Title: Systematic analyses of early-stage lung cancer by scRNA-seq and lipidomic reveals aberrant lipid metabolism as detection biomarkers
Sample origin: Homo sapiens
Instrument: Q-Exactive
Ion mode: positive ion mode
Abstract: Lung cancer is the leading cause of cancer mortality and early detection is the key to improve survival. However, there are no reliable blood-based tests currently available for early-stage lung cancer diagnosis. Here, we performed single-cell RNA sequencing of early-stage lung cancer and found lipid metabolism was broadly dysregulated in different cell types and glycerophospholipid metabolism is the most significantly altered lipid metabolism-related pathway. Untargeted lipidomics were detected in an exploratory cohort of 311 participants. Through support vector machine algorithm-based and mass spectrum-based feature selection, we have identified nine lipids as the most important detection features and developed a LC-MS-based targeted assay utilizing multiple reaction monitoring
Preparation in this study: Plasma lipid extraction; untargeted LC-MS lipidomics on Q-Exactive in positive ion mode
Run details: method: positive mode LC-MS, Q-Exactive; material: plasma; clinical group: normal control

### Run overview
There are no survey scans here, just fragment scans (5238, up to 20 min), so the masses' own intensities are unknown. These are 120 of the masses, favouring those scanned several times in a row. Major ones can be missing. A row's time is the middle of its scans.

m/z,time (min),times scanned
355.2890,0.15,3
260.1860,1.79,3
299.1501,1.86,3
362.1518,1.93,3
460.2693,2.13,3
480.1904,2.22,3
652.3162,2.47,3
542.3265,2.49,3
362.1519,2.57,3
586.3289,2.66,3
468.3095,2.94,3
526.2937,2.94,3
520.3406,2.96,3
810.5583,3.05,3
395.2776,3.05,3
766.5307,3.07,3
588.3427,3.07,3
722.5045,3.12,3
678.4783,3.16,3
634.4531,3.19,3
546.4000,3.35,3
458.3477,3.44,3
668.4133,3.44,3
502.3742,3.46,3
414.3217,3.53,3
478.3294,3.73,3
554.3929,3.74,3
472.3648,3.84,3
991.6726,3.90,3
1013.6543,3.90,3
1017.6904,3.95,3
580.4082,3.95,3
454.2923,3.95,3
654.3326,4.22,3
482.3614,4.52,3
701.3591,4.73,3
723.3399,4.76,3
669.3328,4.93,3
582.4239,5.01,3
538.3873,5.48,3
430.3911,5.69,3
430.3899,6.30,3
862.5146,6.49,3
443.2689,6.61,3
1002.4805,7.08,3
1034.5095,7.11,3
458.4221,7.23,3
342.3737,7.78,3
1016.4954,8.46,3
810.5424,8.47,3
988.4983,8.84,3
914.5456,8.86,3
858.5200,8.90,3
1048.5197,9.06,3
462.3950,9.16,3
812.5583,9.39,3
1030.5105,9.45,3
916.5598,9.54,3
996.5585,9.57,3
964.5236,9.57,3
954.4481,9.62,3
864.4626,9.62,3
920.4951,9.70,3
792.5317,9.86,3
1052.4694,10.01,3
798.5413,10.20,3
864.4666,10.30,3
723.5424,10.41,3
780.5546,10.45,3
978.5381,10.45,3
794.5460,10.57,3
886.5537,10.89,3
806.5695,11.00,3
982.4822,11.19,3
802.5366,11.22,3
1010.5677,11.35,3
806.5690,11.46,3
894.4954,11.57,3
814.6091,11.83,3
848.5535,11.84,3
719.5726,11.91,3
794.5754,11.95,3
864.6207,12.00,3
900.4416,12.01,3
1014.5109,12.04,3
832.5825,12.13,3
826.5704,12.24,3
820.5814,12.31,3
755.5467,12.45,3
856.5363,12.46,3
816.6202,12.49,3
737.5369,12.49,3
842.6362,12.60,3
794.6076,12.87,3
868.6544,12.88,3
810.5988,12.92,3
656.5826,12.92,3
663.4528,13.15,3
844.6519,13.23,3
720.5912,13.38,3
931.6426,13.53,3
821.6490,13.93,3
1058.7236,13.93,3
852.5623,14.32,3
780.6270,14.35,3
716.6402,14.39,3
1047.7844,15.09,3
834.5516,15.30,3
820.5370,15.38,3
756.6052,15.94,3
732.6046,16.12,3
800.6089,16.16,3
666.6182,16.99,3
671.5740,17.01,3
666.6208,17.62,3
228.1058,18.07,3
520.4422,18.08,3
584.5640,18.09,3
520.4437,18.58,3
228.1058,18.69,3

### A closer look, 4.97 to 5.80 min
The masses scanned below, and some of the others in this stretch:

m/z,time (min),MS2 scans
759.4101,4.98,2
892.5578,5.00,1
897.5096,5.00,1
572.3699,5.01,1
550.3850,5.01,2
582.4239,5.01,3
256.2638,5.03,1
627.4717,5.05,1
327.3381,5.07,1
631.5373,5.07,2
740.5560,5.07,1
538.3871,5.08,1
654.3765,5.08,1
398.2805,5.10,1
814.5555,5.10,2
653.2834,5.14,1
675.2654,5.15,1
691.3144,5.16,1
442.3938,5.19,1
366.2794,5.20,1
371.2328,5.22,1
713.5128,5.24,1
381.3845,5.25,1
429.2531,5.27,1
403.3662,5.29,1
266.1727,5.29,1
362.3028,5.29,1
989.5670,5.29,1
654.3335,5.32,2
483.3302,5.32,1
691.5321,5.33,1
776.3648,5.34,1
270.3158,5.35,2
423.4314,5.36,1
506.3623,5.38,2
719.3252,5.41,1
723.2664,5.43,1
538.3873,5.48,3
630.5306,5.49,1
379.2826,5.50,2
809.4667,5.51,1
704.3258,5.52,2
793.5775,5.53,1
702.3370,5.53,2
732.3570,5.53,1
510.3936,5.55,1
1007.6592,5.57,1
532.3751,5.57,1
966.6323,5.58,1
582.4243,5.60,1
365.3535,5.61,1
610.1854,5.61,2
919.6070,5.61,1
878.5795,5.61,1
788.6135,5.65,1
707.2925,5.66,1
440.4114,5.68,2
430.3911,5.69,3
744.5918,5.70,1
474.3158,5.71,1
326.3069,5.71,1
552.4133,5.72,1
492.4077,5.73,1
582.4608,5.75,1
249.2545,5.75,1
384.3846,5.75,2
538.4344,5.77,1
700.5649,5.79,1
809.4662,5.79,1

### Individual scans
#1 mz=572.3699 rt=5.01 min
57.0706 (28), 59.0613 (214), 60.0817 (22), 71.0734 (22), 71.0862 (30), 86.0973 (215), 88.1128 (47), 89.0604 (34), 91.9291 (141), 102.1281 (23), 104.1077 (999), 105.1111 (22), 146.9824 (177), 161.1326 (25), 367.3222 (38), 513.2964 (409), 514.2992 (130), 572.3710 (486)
C28H56NNaO7P+; most likely C28H56NO7P as [M+Na]+. No structure assigned. Class: Glycerophospholipids.
Fragment ions: 86.0973 = C5H12N+ | 88.1128 = C5H14N+ | 104.1077 = C5H14NO+ | 146.9824 = C2H5NaO4P+ | 513.2964 = C25H47NaO7P+ (loss of C3H9N) | 572.3710 = precursor

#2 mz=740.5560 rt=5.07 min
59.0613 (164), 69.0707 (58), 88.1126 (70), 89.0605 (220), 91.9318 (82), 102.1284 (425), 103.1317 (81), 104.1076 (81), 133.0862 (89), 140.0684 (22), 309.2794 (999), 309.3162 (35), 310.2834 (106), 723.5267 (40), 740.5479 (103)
Composition C38H78NO12+; not identified further.
Fragment ions: 69.0707 = C5H9+ | 89.0605 = C4H9O2+ | 133.0862 = C6H13O3+ | 309.2794 = C20H37O2+ | 723.5267 = C38H75O12+ (loss of NH3) | 740.5479 = precursor

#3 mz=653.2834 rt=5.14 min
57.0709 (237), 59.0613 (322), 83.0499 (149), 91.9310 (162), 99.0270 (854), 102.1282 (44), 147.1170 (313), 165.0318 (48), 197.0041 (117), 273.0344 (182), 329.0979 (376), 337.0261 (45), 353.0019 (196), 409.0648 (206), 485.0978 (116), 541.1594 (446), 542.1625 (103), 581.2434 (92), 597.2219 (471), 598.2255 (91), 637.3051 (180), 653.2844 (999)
Losses from the precursor: C4H8 to 597.2219. By mass alone: 102.1282 C6H16N+, 59.0613 C2H7N2+, 57.0709 C4H9+.

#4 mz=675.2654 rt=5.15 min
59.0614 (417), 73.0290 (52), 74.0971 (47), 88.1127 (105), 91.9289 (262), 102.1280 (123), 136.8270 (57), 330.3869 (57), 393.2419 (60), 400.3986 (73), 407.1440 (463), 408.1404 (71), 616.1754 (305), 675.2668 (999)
By mass alone: 102.1280 C6H16N+, 88.1127 C5H14N+, 74.0971 C4H12N+, 73.0290 C3H5O2+, 59.0614 C2H7N2+.

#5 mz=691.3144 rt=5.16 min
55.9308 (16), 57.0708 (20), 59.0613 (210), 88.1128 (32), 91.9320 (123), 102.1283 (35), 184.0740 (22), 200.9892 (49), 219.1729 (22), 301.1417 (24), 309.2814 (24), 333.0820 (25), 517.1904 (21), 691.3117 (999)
Tentative composition C34H54NaO9P2+. Another ion of the same compound would help confirm this.

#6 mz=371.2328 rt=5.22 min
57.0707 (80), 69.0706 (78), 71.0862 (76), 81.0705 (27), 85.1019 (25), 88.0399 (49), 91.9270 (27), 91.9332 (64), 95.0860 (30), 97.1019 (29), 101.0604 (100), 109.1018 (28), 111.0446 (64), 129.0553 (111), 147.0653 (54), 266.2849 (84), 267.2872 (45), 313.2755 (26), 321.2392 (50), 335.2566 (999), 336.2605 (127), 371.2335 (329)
C19H37ClNaO3+; most likely C19H37ClO3 as [M+Na]+. No structure assigned.
Structure candidates for C19H37ClO3 [M+Na]+, most likely first: methyl 9-chloro-10-hydroxyoctadecanoate, CCCCCCCCC(O)C(Cl)CCCCCCCC(=O)OC: 11% | methyl 10-chloro-9-hydroxyoctadecanoate, CCCCCCCCC(Cl)C(O)CCCCCCCC(=O)OC: 9% | (3-chloro-2-hydroxypropyl) hexadecanoate, CCCCCCCCCCCCCCCC(=O)OCC(O)CCl: 8% | methyl 11-chloro-12-hydroxyoctadecanoate, CCCCCCC(O)C(Cl)CCCCCCCCCC(=O)OC: 6% | methyl 12-chloro-11-hydroxyoctadecanoate, CCCCCCC(Cl)C(O)CCCCCCCCCC(=O)OC: 5% | other: 61%
Fragment ions: 57.0707 = C4H9+ | 69.0706 = C5H9+ | 71.0862 = C5H11+ | 101.0604 = C5H9O2+ | 321.2392 = C18H34NaO3+ (loss of CH3Cl) | 335.2566 = C19H36NaO3+ (loss of HCl) | 371.2335 = precursor

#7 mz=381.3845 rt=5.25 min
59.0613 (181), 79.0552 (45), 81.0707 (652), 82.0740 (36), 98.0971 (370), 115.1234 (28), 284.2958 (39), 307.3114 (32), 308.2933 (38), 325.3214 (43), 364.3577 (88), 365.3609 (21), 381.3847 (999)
C24H49N2O+; most likely C24H48N2O as [M+H]+. No structure assigned.
Fragment ions: 59.0613 = C2H7N2+ | 79.0552 = C6H7+ | 81.0707 = C6H9+ | 98.0971 = C6H12N+ | 115.1234 = C6H15N2+ | 284.2958 = C18H38NO+ (loss of C6H11N) | 307.3114 = C20H39N2+ (loss of C4H10O) | 325.3214 = C20H41N2O+ (loss of C4H8) | 364.3577 = C24H46NO+ (loss of NH3) | 381.3847 = precursor

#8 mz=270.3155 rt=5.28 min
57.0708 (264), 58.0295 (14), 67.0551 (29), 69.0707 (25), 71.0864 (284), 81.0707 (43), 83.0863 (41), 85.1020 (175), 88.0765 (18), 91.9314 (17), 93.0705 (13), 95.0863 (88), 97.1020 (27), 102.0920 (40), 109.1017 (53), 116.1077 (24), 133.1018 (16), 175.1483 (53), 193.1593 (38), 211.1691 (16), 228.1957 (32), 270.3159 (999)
Composition C18H40N+; not identified further.
Fragment ions: 57.0708 = C4H9+ | 69.0707 = C5H9+ | 71.0864 = C5H11+ (loss of C13H29N) | 83.0863 = C6H11+ | 85.1020 = C6H13+ (loss of C12H27N) | 97.1020 = C7H13+ | 270.3159 = precursor

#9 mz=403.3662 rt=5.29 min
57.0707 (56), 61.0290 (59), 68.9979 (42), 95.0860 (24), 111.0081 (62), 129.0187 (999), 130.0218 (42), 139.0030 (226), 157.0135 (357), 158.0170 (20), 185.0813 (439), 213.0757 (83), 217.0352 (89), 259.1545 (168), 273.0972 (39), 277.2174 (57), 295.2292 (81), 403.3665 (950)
Comes out with scan 7, and the two masses fit one molecule, C24H48N2O, as [M+H]+ there and [M+Na]+ here. That would make the ion C24H48N2NaO+.

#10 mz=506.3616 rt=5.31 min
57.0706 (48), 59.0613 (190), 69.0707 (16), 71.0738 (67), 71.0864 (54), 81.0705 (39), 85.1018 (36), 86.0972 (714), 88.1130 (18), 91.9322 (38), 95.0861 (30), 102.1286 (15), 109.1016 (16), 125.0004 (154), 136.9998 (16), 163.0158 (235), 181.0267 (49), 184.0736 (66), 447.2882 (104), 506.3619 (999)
Composition C26H53NO6P+; not identified further. Class: Glycerophospholipids.
Fragment ions: 57.0706 = C4H9+ | 71.0864 = C5H11+ | 81.0705 = C6H9+ | 85.1018 = C6H13+ | 86.0972 = C5H12N+ | 95.0861 = C7H11+ | 125.0004 = C2H6O4P+ | 163.0158 = C5H8O4P+ | 181.0267 = C5H10O5P+ | 184.0736 = C5H15NO4P+ | 447.2882 = C23H44O6P+ (loss of C3H9N) | 506.3619 = precursor

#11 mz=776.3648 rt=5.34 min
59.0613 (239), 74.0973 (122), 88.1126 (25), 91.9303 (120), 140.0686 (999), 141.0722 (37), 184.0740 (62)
By mass alone: 74.0973 C4H12N+, 59.0613 C2H7N2+.

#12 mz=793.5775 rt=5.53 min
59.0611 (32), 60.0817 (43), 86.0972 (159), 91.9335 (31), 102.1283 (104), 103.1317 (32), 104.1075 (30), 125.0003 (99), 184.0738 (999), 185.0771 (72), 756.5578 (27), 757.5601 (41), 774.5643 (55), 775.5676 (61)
By mass alone: 102.1283 C6H16N+, 86.0972 C5H12N+.

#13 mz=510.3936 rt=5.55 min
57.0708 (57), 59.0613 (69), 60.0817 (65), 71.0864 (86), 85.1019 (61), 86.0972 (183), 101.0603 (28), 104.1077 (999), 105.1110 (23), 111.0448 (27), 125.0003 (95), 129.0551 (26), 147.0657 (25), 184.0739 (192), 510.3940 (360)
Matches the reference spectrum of LPC O-18:0: C26H56NO6P, ion [M+H]+. Branching and the place of the chain on the backbone are not determined.
Fragment ions: 57.0708 = C4H9+ | 60.0817 = C3H10N+ | 71.0864 = C5H11+ | 85.1019 = C6H13+ | 86.0972 = C5H12N+ | 104.1077 = C5H14NO+ | 125.0003 = C2H6O4P+ | 184.0739 = C5H15NO4P+ | 510.3940 = precursor

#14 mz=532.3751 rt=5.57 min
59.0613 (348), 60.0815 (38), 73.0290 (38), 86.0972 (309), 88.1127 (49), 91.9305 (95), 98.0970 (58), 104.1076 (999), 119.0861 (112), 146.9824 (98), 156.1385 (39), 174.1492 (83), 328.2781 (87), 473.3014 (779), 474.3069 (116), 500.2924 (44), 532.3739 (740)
Comes out with scan 13, and together they fit one molecule, C26H56NO6P, as [M+H]+ there and [M+Na]+ here. So this ion is probably C26H56NNaO6P+.
Fragment ions: 86.0972 = C5H12N+ | 88.1127 = C5H14N+ | 98.0970 = C6H12N+ | 104.1076 = C5H14NO+ | 119.0861 = C9H11+ | 146.9824 = C2H5NaO4P+ | 174.1492 = C9H20NO2+ | 473.3014 = C23H47NaO6P+ (loss of C3H9N) | 532.3739 = precursor

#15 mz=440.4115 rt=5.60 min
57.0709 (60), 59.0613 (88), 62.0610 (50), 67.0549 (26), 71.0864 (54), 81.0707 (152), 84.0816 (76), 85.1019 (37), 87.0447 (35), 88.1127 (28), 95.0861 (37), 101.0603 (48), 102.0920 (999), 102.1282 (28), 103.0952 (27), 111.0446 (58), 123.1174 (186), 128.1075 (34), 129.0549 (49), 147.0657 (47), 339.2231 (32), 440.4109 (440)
Best formula C27H53NO3 as [M+H]+; not identified further.
Fragment ions: 57.0709 = C4H9+ | 62.0610 = C2H8NO+ | 71.0864 = C5H11+ | 81.0707 = C6H9+ | 84.0816 = C5H10N+ | 101.0603 = C5H9O2+ | 102.0920 = C5H12NO+ | 111.0446 = C6H7O2+ | 123.1174 = C9H15+ | 129.0549 = C6H9O3+ | 440.4109 = precursor

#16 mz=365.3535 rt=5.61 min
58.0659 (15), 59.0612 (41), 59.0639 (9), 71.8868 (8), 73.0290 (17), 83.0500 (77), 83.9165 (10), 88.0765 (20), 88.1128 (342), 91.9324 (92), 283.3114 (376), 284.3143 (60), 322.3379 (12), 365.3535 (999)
Candidate ion formulas, none certain: C23H45N2O+, score 0.86. If right, neutral C23H44N2O, [M+H]+. Assuming C23H45N2O+: fragment formulas: 283.3114 C18H39N2+, 88.1128 C5H14N+, 88.0765 C4H10NO+, 83.0500 C5H7O+, 59.0612 C2H7N2+.

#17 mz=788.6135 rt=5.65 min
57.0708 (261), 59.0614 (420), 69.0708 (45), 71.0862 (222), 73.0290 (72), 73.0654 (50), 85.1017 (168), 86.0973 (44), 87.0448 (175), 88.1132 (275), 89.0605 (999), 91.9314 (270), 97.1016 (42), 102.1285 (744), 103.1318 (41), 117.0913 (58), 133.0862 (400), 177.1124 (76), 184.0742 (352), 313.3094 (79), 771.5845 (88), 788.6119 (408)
By mass alone: 102.1285 C6H16N+, 89.0605 C4H9O2+, 88.1132 C5H14N+, 87.0448 C4H7O2+, 85.1017 C6H13+, 73.0290 C3H5O2+, 71.0862 C5H11+, 59.0614 C2H7N2+, 57.0708 C4H9+. Often a marker: 89.0605 (polyethylene glycol unit); isomers are possible.

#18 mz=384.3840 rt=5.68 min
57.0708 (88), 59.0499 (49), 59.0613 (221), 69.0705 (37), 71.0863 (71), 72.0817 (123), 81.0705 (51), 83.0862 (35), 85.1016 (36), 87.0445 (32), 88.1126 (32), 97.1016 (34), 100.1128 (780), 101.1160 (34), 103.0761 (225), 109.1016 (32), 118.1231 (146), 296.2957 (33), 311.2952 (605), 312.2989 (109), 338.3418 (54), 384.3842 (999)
[M+H]+ of C24H49NO2; a weak lead is Diethylaminoethyl stearate, CCCCCCCCCCCCCCCCCC(=O)OCCN(CC)CC or something close to it.
Fragment ions: 57.0708 = C4H9+ | 59.0499 = C3H7O+ | 69.0705 = C5H9+ | 71.0863 = C5H11+ | 72.0817 = C4H10N+ | 81.0705 = C6H9+ | 83.0862 = C6H11+ | 85.1016 = C6H13+ | 87.0445 = C4H7O2+ | 88.1126 = C5H14N+ | 97.1016 = C7H13+ | 100.1128 = C6H14N+ | 103.0761 = C5H11O2+ | 109.1016 = C8H13+ | 118.1231 = C6H16NO+ | 296.2957 = C19H38NO+ (loss of C5H12O) | 311.2952 = C20H39O2+ (loss of C4H11N) | 338.3418 = C22H44NO+ (loss of C2H6O) | 384.3842 = precursor

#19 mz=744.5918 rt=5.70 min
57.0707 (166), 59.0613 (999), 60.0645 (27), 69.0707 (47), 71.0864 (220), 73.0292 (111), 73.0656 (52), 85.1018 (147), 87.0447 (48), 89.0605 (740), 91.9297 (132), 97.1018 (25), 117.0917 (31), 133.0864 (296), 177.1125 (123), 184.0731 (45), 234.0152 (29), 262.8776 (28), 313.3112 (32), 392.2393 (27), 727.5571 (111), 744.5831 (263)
By mass alone: 89.0605 C4H9O2+, 85.1018 C6H13+, 73.0292 C3H5O2+, 71.0864 C5H11+, 59.0613 C2H7N2+, 57.0707 C4H9+. Often a marker: 89.0605 (polyethylene glycol unit); isomers are possible.

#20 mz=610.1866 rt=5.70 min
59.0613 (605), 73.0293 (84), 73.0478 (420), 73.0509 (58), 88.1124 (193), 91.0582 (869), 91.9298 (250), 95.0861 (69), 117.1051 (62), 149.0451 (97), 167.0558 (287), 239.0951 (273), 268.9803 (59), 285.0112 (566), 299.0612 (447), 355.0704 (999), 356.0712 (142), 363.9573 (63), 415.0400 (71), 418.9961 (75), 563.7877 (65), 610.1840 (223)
Reads as siloxane background ion.

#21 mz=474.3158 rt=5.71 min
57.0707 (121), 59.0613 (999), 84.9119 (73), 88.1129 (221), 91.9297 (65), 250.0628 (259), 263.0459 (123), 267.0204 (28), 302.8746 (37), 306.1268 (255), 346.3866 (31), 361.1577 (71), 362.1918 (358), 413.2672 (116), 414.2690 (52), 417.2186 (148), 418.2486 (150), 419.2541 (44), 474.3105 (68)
Tentative composition C28H45NO3P+. This scan alone may not settle the call. Much of the strong signal is not assigned to this ion.

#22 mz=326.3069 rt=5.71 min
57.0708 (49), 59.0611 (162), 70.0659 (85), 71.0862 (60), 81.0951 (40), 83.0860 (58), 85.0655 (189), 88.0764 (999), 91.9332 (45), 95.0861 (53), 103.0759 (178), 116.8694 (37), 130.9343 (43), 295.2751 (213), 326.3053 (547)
C20H40NO2+; most likely C20H39NO2 as [M+H]+. No structure assigned.
Structure candidates for C20H39NO2 [M+H]+, most likely first: 1-morpholin-4-ylhexadecan-1-one, CCCCCCCCCCCCCCCC(=O)N1CCOCC1: 44% | other: 56%
Fragment ions: 57.0708 = C4H9+ | 70.0659 = C4H8N+ | 71.0862 = C5H11+ | 83.0860 = C6H11+ | 85.0655 = C5H9O+ | 88.0764 = C4H10NO+ | 95.0861 = C7H11+ | 103.0759 = C5H11O2+ | 326.3053 = precursor

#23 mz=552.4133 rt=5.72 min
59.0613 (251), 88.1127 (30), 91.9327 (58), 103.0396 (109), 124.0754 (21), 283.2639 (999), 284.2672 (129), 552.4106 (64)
[M+NH4]+ of C28H54O9; probably CCCCCCCCCCCCCCCC(=O)OCCOCCOCCOCCOCCOCC(=O)O or a near isomer.
Fragment ions: 103.0396 = C4H7O3+ | 283.2639 = C18H35O2+ | 552.4106 = precursor

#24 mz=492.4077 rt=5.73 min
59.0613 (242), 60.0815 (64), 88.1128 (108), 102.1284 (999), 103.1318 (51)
Tentative composition C30H54NO4+.
Fragment ions: 60.0815 = C3H10N+ | 88.1128 = C5H14N+ | 102.1284 = C6H16N+

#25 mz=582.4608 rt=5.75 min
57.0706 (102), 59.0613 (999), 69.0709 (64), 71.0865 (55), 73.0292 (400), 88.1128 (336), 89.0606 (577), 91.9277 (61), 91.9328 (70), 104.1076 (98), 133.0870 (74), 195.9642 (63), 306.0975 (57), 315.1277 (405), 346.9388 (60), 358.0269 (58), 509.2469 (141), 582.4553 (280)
By mass alone: 104.1076 C5H14NO+, 89.0606 C4H9O2+, 88.1128 C5H14N+, 73.0292 C3H5O2+, 71.0865 C5H11+, 69.0709 C5H9+, 59.0613 C2H7N2+, 57.0706 C4H9+. Often a marker: 89.0606 (polyethylene glycol unit); isomers are possible.

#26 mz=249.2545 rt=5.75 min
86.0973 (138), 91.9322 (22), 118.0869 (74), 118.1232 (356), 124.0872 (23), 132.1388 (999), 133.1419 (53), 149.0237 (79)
By mass alone: 132.1388 C7H18NO+, 118.1232 C6H16NO+.

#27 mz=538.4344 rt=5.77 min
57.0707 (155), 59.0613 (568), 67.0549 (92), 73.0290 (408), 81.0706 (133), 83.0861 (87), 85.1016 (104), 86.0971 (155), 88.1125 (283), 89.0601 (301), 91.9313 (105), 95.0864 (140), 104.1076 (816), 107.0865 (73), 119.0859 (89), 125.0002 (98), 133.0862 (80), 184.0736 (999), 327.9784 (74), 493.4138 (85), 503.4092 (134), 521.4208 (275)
By mass alone: 107.0865 C8H11+, 104.1076 C5H14NO+, 95.0864 C7H11+, 89.0601 C4H9O2+, 88.1125 C5H14N+, 86.0971 C5H12N+, 85.1016 C6H13+, 83.0861 C6H11+, 81.0706 C6H9+, 73.0290 C3H5O2+, 67.0549 C5H7+, 59.0613 C2H7N2+, 57.0707 C4H9+. Often a marker: 104.1076 (choline), 89.0601 (polyethylene glycol unit); isomers are possible.

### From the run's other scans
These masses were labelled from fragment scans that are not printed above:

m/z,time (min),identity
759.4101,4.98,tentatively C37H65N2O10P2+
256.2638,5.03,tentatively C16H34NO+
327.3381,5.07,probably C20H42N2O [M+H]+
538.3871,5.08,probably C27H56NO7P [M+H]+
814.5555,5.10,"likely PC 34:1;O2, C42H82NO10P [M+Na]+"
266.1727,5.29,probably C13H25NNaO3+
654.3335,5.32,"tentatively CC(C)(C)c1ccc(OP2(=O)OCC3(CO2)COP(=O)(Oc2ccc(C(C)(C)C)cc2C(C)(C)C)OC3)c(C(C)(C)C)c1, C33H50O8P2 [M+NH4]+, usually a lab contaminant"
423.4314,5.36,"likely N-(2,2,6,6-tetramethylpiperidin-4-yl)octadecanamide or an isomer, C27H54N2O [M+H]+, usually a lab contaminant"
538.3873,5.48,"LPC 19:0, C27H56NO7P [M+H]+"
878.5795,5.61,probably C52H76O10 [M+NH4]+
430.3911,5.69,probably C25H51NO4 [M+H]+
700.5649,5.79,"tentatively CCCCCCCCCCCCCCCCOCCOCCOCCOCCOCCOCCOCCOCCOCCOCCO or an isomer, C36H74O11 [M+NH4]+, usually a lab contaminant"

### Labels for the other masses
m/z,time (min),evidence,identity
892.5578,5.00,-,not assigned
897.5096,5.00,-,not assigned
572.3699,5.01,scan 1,probably C28H56NO7P [M+Na]+
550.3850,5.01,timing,probably [M+H]+ of the molecule that gives 572.3699 (C28H56NO7P)
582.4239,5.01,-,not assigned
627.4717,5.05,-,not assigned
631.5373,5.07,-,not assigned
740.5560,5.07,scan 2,C38H78NO12+
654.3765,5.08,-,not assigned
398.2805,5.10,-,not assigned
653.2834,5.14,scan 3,not assigned
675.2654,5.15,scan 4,not assigned
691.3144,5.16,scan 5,tentatively C34H54NaO9P2+
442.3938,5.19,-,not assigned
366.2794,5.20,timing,probably [M+NH4]+ of the molecule that gives 371.2328 (C19H37ClO3)
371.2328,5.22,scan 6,probably C19H37ClO3 [M+Na]+
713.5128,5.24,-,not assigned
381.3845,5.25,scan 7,probably C24H48N2O [M+H]+
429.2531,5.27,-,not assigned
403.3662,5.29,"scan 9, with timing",probably [M+Na]+ of the molecule that gives 381.3845 (C24H48N2O)
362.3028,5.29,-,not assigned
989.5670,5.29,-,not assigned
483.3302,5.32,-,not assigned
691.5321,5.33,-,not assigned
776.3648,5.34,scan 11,not assigned
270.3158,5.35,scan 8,C18H40N+
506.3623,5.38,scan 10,C26H53NO6P+
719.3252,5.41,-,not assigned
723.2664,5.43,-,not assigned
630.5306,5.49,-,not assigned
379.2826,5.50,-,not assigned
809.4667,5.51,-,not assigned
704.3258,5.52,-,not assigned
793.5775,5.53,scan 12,not assigned
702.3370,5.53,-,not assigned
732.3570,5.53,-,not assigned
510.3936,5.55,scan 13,"putatively LPC O-18:0, C26H56NO6P [M+H]+"
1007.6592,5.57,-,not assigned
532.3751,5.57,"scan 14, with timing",probably [M+Na]+ of the molecule that gives 510.3936 (putatively LPC O-18:0)
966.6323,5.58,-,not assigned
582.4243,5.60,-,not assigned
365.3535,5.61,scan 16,not assigned
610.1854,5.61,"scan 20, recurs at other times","probably a siloxane background ion (perhaps background, or a peak's tail)"
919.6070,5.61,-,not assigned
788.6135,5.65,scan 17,not assigned
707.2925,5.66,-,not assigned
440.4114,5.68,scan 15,probably C27H53NO3 [M+H]+
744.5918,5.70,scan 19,not assigned
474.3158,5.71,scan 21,tentatively C28H45NO3P+ (the spectrum may be mixed)
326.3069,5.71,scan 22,probably C20H39NO2 [M+H]+
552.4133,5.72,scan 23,"likely CCCCCCCCCCCCCCCC(=O)OCCOCCOCCOCCOCCOCC(=O)O or an isomer, C28H54O9 [M+NH4]+, usually a lab contaminant"
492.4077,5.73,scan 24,tentatively C30H54NO4+
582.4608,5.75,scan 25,not assigned
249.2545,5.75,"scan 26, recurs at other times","not assigned (perhaps background, or a peak's tail)"
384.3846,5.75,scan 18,"tentatively Diethylaminoethyl stearate or an isomer, C24H49NO2 [M+H]+, usually a lab contaminant"
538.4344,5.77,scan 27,not assigned
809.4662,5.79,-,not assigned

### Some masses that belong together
- At 5.01 min, 2 masses probably come from one molecule, C28H56NO7P: 572.3699 [M+Na]+ and 550.3850 [M+H]+.
- At 5.22 min, 2 masses probably come from one molecule, C19H37ClO3: 371.2328 [M+Na]+ and 366.2794 [M+NH4]+.
- At 5.25 min, 2 masses probably come from one molecule, C24H48N2O: 381.3845 [M+H]+ and 403.3662 [M+Na]+.
- At 5.55 min, 2 masses probably come from one molecule, putatively LPC O-18:0 (C26H56NO6P): 510.3936 [M+H]+ and 532.3751 [M+Na]+.